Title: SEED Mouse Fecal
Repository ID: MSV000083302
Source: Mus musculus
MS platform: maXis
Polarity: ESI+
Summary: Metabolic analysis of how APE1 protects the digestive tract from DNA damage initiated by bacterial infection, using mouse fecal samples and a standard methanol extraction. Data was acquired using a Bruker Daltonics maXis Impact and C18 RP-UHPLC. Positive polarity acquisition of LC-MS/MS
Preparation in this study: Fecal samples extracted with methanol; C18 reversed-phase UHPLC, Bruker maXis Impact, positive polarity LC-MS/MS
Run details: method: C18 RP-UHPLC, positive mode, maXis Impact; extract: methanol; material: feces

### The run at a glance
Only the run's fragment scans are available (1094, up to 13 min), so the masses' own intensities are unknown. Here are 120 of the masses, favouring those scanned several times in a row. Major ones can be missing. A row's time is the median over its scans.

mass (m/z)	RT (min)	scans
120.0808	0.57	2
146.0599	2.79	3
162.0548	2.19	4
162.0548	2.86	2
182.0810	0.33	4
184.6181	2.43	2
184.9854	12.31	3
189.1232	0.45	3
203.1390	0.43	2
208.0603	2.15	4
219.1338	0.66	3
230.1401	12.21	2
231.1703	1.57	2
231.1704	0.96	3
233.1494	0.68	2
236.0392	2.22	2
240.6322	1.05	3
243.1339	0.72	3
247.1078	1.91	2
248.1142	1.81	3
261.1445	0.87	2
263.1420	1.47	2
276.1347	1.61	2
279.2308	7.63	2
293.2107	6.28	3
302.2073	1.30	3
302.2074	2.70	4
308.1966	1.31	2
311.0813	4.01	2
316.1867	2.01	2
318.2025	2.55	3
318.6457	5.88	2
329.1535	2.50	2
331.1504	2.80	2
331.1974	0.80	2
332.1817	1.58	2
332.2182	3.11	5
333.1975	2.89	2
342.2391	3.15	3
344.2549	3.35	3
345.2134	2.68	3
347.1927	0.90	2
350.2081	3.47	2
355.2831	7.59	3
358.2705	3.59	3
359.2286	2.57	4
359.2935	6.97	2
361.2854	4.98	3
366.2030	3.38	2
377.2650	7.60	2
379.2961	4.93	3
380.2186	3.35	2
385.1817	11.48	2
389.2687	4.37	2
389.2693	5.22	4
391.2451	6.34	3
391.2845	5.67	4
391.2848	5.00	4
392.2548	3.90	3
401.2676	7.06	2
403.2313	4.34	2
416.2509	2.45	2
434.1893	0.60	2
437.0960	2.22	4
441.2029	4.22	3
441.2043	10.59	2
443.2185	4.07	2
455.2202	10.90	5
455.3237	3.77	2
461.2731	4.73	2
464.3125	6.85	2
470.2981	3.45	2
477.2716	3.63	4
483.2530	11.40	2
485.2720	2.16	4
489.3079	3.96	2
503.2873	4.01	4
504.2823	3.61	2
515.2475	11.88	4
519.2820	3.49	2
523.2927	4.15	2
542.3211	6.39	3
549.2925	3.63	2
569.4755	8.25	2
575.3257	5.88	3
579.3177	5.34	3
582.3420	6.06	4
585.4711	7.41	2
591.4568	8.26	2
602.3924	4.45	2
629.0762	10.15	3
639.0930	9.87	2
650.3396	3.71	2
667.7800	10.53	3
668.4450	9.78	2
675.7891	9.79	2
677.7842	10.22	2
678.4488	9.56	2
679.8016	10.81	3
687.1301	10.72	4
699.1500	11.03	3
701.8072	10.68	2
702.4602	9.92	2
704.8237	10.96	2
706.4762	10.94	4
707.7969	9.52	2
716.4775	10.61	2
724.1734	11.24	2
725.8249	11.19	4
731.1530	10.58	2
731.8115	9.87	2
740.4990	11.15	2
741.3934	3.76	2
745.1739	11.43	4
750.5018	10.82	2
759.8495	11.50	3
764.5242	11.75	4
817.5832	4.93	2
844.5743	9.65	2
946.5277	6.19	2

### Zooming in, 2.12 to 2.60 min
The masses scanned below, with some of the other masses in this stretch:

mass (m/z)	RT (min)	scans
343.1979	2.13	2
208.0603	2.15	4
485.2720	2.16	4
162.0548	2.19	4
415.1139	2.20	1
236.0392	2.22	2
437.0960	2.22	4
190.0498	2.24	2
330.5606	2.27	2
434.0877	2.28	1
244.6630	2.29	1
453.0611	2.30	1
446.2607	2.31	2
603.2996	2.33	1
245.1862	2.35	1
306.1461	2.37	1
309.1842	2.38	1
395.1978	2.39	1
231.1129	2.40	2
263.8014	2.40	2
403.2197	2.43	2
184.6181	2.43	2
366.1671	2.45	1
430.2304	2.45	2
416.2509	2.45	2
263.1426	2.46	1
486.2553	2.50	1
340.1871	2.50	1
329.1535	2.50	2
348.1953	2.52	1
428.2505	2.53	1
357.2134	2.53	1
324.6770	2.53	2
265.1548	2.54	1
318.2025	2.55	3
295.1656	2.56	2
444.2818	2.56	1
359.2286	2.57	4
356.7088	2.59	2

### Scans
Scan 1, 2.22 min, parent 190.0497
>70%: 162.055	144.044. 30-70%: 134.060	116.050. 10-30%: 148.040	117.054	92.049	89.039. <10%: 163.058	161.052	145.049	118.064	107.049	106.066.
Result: Composition C10H8NO3+; not identified further.
Annotated peaks:
89.039 = C7H5+
92.049 = C6H6N+ (C4H2O3 lost)
106.066 = C7H8N+ (C3O3 lost)
107.049 = C7H7O+ (C3HNO2 lost)
116.050 = C8H6N+ (C2H2O3 lost)
118.064 = C8H8N+ (C2O3 lost)
134.060 = C8H8NO+ (C2O2 lost)
144.044 = C9H6NO+ (CH2O2 lost)
148.040 = C8H6NO2+ (C2H2O lost)
162.055 = C9H8NO2+ (CO lost)

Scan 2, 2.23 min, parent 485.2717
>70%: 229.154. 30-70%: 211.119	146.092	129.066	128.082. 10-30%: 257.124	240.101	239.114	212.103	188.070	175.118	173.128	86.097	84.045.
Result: Best ion formula, uncertain: C21H37N6O7+. The call may need more than this one scan.
Annotated peaks:
84.045 = C4H6NO+
86.097 = C5H12N+
128.082 = C5H10N3O+
129.066 = C5H9N2O2+
146.092 = C5H12N3O2+
173.128 = C8H17N2O2+
175.118 = C6H15N4O2+
188.070 = C11H10NO2+
212.103 = C9H14N3O3+
229.154 = C11H21N2O3+
239.114 = C10H15N4O3+
257.124 = C10H17N4O4+

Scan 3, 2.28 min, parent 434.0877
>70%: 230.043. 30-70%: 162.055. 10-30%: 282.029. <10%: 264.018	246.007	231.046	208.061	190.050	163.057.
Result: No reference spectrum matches. Ranked ion formulas (unconfirmed): C18H21NNaO8S+, score 0.15.

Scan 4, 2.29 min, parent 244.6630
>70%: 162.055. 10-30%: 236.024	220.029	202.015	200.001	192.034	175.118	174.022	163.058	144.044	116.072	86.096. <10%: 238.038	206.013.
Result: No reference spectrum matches. Formula: undetermined.

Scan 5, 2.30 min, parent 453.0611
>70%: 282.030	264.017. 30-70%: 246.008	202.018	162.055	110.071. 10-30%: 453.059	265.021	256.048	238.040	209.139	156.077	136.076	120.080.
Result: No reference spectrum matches. Formula: undetermined. Fragments with one fitting formula: 136.076 C8H10NO+.

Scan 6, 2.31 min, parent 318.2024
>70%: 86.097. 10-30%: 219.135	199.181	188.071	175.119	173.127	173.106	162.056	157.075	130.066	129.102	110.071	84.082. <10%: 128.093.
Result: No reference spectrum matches. Ranked ion formulas (unconfirmed): C14H28N3O5+, score 0.26. Fragments with one fitting formula: 130.066 C9H8N+, 86.097 C5H12N+, 84.082 C5H10N+.

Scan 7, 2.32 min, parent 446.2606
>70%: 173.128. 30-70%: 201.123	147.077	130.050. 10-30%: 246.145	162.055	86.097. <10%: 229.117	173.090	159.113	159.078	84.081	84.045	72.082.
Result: C19H36N5O7+; most likely C19H35N5O7 as [M+H]+. No structure assigned.
Annotated peaks:
72.082 = C4H10N+
84.045 = C4H6NO+
84.081 = C5H10N+
86.097 = C5H12N+
130.050 = C5H8NO3+
147.077 = C5H11N2O3+
159.113 = C7H15N2O2+
162.055 = C9H8NO2+
173.128 = C8H17N2O2+
201.123 = C9H17N2O3+
246.145 = C10H20N3O4+

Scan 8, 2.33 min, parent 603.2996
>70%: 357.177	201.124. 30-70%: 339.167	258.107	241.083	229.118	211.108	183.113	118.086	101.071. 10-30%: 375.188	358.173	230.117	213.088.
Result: C25H43N6O11+; most likely C25H42N6O11 as [M+H]+. No structure assigned. Class: Carboxylic acids and derivatives.
Annotated peaks:
101.071 = C4H9N2O+
118.086 = C5H12NO2+
183.113 = C9H15N2O2+
201.124 = C9H17N2O3+
211.108 = C10H15N2O3+
230.117 = C14H16NO2+
258.107 = C10H16N3O5+
Structure candidates for C25H42N6O11 [M+H]+, most likely first:
0.12 CC(C)C(NC(=O)C(CCC(=O)O)NC(=O)C(CCC(N)=O)NC(=O)C(NC(=O)C(N)CCC(=O)O)C(C)C)C(=O)O (in silico)
0.88 other

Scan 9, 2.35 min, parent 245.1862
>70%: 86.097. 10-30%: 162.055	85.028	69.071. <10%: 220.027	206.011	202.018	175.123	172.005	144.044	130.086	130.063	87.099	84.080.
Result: C12H25N2O3+; most likely C12H24N2O3 as [M+H]+. No structure assigned. Class: Carboxylic acids and derivatives.
Annotated peaks:
84.080 = C5H10N+
85.028 = C4H5O2+
86.097 = C5H12N+
130.086 = C6H12NO2+
175.123 = C11H15N2+

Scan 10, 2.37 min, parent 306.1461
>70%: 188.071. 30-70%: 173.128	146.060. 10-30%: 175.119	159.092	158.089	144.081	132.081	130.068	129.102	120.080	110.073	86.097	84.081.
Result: Best ion formula, uncertain: C12H24N3O4S+. The call may need more than this one scan.
Annotated peaks:
84.081 = C5H10N+
86.097 = C5H12N+
129.102 = C6H13N2O+
130.068 = C6H12NS+
132.081 = C9H10N+
144.081 = C10H10N+
146.060 = C9H8NO+
159.092 = C10H11N2+
173.128 = C8H17N2O2+
Structure candidates for C12H23N3O4S [M+H]+, most likely first:
0.11 Gly-Val-Met, CSCCC(NC(=O)C(NC(=O)CN)C(C)C)C(=O)O
0.89 other

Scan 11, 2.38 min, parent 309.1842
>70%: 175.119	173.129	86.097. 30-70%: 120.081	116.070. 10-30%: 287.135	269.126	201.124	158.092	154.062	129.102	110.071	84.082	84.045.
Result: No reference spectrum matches. Formula: undetermined. Fragments with one fitting formula: 116.070 C5H10NO2+, 86.097 C5H12N+, 84.082 C5H10N+, 84.045 C4H6NO+.

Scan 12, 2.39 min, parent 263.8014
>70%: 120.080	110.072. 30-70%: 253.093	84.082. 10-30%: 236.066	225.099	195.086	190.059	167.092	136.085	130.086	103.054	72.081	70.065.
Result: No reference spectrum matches. Formula: undetermined.

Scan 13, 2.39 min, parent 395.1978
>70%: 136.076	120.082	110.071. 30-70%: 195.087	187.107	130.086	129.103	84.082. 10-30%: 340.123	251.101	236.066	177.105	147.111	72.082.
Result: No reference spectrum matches. Formula: undetermined. Fragments with one fitting formula: 129.103 C6H13N2O+, 84.082 C5H10N+, 72.082 C4H10N+.

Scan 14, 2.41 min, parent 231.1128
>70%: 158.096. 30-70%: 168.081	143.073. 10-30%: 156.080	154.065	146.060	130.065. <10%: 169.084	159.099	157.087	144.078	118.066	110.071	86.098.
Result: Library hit: Tetrahydroharman-3-carboxylic acid; C13H14N2O2; [M+H]+; c1cccc2c3c([nH]c12)C(C)NC(C(=O)O)C3. Compound class: Harmala alkaloids.
Annotated peaks:
118.066 = C8H8N+
130.065 = C9H8N+ indolylmethyl (quinolinium)
143.073 = C10H9N+•
146.060 = C9H8NO+ (C4H7NO lost)
154.065 = C11H8N+ (C2H7NO2 lost)
156.080 = C11H10N+ (C2H5NO2 lost)
158.096 = C11H12N+ (C2H3NO2 lost)
168.081 = C12H10N+ (CH5NO2 lost)

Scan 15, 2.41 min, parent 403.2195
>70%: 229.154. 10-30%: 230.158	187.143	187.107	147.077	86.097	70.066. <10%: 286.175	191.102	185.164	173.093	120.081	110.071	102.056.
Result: C17H31N4O7+; most likely C17H30N4O7 as [M+H]+. No structure assigned. Class: Polypeptides. This scan alone may not settle the call.
Annotated peaks:
70.066 = C4H8N+
86.097 = C5H12N+
102.056 = C4H8NO2+
110.071 = C5H8N3+
147.077 = C5H11N2O3+
173.093 = C7H13N2O3+
185.164 = C10H21N2O+
187.107 = C8H15N2O3+
191.102 = C7H15N2O4+
229.154 = C11H21N2O3+
286.175 = C13H24N3O4+

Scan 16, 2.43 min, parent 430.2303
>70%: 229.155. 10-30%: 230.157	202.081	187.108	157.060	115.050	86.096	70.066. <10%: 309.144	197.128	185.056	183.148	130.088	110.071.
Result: C18H32N5O7+; most likely C18H31N5O7 as [M+H]+. No structure assigned.
Annotated peaks:
70.066 = C4H8N+
86.096 = C5H12N+
110.071 = C5H8N3+
115.050 = C4H7N2O2+
157.060 = C6H9N2O3+
185.056 = C7H9N2O4+
187.108 = C8H15N2O3+
197.128 = C10H17N2O2+
202.081 = C7H12N3O4+
229.155 = C11H21N2O3+
309.144 = C15H21N2O5+

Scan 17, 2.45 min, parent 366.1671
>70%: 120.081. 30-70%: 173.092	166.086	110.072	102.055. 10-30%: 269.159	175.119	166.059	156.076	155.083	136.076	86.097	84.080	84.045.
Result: Tentatively Ala-Phe-Glu, CC(N)C(=O)NC(Cc1ccccc1)C(=O)NC(CCC(=O)O)C(=O)O or a related isomer (C17H23N3O6, [M+H]+).
Annotated peaks:
84.045 = C4H6NO+
84.080 = C5H10N+
86.097 = C5H12N+
102.055 = C4H8NO2+
110.072 = C5H8N3+
136.076 = C8H10NO+
156.076 = C6H10N3O2+
166.086 = C9H12NO2+
173.092 = C7H13N2O3+

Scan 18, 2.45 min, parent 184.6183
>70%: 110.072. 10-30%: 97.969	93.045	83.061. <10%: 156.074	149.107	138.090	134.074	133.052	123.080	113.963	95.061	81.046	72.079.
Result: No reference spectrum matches. Formula: undetermined.

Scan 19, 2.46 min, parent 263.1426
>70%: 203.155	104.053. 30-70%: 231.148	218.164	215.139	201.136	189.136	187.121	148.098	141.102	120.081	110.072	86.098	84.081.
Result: Tentatively Met-Leu, CSCCC(N)C(=O)NC(CC(C)C)C(=O)O or a related isomer (C11H22N2O3S, [M+H]+). Class: Carboxylic acids and derivatives. This scan alone may not settle the call.
Annotated peaks:
84.081 = C5H10N+
104.053 = C4H10NS+
141.102 = C7H13N2O+
148.098 = C6H14NO3+
215.139 = C10H19N2O3+ (CH4S lost)

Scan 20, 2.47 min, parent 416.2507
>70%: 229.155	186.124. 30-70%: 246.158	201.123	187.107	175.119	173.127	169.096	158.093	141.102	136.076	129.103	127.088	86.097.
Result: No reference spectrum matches. Formula: undetermined. Fragments with one fitting formula: 129.103 C6H13N2O+, 127.088 C6H11N2O+, 86.097 C5H12N+.

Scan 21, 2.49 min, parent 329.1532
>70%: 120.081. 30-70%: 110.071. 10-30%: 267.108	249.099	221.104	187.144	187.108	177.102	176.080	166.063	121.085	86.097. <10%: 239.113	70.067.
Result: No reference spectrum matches. Formula: undetermined. Fragments with one fitting formula: 86.097 C5H12N+.

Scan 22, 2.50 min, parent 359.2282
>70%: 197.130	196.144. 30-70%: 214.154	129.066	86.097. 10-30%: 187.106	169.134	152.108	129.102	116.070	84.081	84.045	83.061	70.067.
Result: Tentatively Gln-Leu-Val, CC(C)CC(NC(=O)C(N)CCC(N)=O)C(=O)NC(C(=O)O)C(C)C or a related isomer (C16H30N4O5, [M+H]+).
Annotated peaks:
83.061 = C4H7N2+
84.045 = C4H6NO+
84.081 = C5H10N+
86.097 = C5H12N+
116.070 = C5H10NO2+
129.066 = C5H9N2O2+
129.102 = C6H13N2O+
152.108 = C9H14NO+
169.134 = C9H17N2O+
187.106 = C8H15N2O3+
196.144 = C10H18N3O+
214.154 = C10H20N3O2+
Structure candidates for C16H30N4O5 [M+H]+, most likely first:
0.15 Gln-Leu-Val, CC(C)CC(NC(=O)C(N)CCC(N)=O)C(=O)NC(C(=O)O)C(C)C
0.04 Gln-Ile-Val, CCC(C)C(NC(=O)C(N)CCC(N)=O)C(=O)NC(C(=O)O)C(C)C
0.81 other

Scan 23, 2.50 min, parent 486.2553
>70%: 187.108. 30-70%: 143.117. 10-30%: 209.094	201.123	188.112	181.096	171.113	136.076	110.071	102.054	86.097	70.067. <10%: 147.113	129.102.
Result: C21H36N5O8+; most likely C21H35N5O8 as [M+H]+. No structure assigned. This scan alone may not settle the call.
Annotated peaks:
86.097 = C5H12N+
102.054 = C4H8NO2+
110.071 = C5H8N3+
129.102 = C6H13N2O+
136.076 = C8H10NO+
143.117 = C7H15N2O+
147.113 = C6H15N2O2+
171.113 = C8H15N2O2+
181.096 = C9H13N2O2+
187.108 = C8H15N2O3+
201.123 = C9H17N2O3+
209.094 = C13H11N3+•

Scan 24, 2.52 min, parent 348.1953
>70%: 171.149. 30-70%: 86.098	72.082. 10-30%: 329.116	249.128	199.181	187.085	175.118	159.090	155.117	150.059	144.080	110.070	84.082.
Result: C15H30N3O4S+; most likely C15H29N3O4S as [M+H]+. No structure assigned.
Annotated peaks:
72.082 = C4H10N+
84.082 = C5H10N+
110.070 = C5H8N3+
144.080 = C10H10N+
150.059 = C5H12NO2S+
155.117 = C8H15N2O+
171.149 = C9H19N2O+
187.085 = C11H11N2O+
199.181 = C11H23N2O+
249.128 = C10H21N2O3S+ (C5H9NO lost)
Structure candidates for C15H29N3O4S [M+H]+, most likely first:
0.47 Val-Val-Met, CSCCC(NC(=O)C(NC(=O)C(N)C(C)C)C(C)C)C(=O)O
0.53 other

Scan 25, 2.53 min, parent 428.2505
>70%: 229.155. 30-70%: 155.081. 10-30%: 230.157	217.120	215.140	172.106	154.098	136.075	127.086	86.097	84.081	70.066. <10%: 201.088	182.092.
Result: Best ion formula, uncertain: C19H34N5O6+.
Annotated peaks:
70.066 = C4H8N+
84.081 = C5H10N+
86.097 = C5H12N+
127.086 = C6H11N2O+
136.075 = C8H10NO+
154.098 = C7H12N3O+
155.081 = C7H11N2O2+
182.092 = C8H12N3O2+
201.088 = C8H13N2O4+
215.140 = C10H19N2O3+
217.120 = C9H17N2O4+
229.155 = C11H21N2O3+
Structure candidates for C19H33N5O6 [M+H]+, most likely first:
0.10 CCC(C)C(NC(=O)C1CCCN1C(=O)C(CCC(N)=O)NC(=O)C(C)N)C(=O)O (in silico)
0.90 other

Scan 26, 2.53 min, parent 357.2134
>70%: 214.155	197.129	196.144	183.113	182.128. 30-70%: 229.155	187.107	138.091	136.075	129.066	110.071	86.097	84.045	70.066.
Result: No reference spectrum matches. Ranked ion formulas (unconfirmed): C16H29N4O5+, score 0.19. Fragments with one fitting formula: 86.097 C5H12N+, 84.045 C4H6NO+.

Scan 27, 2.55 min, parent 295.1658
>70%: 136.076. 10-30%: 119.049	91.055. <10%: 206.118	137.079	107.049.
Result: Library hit: H-Tyr-Leu-OH; C15H22N2O4; [M+H]+; CC(C)CC(NC(=O)C(N)Cc1ccc(O)cc1)C(=O)O. Alternative with the same formula: H-Tyr-Ile-OH (CCC(C)C(NC(=O)C(N)Cc1ccc(O)cc1)C(=O)O). Belongs to Carboxylic acids and derivatives.
Annotated peaks:
91.055 = C7H7+
119.049 = C8H7O+
136.076 = C8H10NO+

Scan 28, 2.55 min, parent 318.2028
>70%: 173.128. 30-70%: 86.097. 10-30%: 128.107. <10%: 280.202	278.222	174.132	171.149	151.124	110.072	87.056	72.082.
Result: C14H28N3O5+; most likely C14H27N3O5 as [M+H]+. No structure assigned. Class: Carboxylic acids and derivatives.
Annotated peaks:
72.082 = C4H10N+
86.097 = C5H12N+
110.072 = C5H8N3+
128.107 = C7H14NO+
151.124 = C9H15N2+
171.149 = C9H19N2O+
173.128 = C8H17N2O2+
Structure candidates for C14H27N3O5 [M+H]+, most likely first:
0.19 Ser-Leu-Val, CC(C)CC(NC(=O)C(N)CO)C(=O)NC(C(=O)O)C(C)C
0.11 Ser-Ile-Val, CCC(C)C(NC(=O)C(N)CO)C(=O)NC(C(=O)O)C(C)C
0.70 other

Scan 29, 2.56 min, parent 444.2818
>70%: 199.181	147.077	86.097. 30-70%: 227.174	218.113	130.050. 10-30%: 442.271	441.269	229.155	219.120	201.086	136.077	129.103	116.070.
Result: C20H38N5O6+; most likely C20H37N5O6 as [M+H]+. No structure assigned.
Annotated peaks:
86.097 = C5H12N+
116.070 = C5H10NO2+
129.103 = C6H13N2O+
130.050 = C5H8NO3+
136.077 = C8H10NO+
147.077 = C5H11N2O3+
199.181 = C11H23N2O+
201.086 = C8H13N2O4+
218.113 = C8H16N3O4+
229.155 = C11H21N2O3+

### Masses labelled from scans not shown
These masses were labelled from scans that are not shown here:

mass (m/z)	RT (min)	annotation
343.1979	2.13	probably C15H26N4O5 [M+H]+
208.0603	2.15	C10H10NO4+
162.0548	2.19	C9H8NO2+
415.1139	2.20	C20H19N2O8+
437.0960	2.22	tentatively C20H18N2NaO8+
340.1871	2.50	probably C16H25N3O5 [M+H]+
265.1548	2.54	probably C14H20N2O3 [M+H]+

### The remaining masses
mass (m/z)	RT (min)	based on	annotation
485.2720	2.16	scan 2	tentatively C21H37N6O7+
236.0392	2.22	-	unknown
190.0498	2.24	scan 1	C10H8NO3+
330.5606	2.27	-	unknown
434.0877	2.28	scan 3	unknown
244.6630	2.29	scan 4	unknown
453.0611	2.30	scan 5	unknown
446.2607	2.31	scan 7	probably C19H35N5O7 [M+H]+
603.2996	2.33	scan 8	probably C25H42N6O11 [M+H]+
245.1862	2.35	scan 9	probably C12H24N2O3 [M+H]+
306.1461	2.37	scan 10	tentatively C12H24N3O4S+
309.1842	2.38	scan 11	unknown
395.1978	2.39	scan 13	unknown
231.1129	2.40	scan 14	putatively Tetrahydroharman-3-carboxylic acid, C13H14N2O2 [M+H]+
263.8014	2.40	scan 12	unknown
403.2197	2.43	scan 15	probably C17H30N4O7 [M+H]+
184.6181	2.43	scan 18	unknown
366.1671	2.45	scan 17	tentatively Ala-Phe-Glu or an isomer, C17H23N3O6 [M+H]+
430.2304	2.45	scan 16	probably C18H31N5O7 [M+H]+
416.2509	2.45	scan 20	unknown
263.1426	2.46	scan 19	tentatively Met-Leu or an isomer, C11H22N2O3S [M+H]+
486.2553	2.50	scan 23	probably C21H35N5O8 [M+H]+
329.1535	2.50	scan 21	unknown
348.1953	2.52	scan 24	probably C15H29N3O4S [M+H]+
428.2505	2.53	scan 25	tentatively C19H34N5O6+
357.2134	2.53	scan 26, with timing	probably [M+NH4]+ of the molecule that gives 340.1871 (C16H25N3O5)
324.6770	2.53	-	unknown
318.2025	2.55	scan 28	probably C14H27N3O5 [M+H]+
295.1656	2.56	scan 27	putatively H-Tyr-Leu-OH or an isomer, C15H22N2O4 [M+H]+
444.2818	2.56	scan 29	probably C20H37N5O6 [M+H]+
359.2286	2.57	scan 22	tentatively Gln-Leu-Val or an isomer, C16H30N4O5 [M+H]+
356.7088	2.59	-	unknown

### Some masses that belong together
- At 2.50 min, 2 masses probably come from one molecule, C16H25N3O5: 340.1871 [M+H]+ and 357.2134 [M+NH4]+.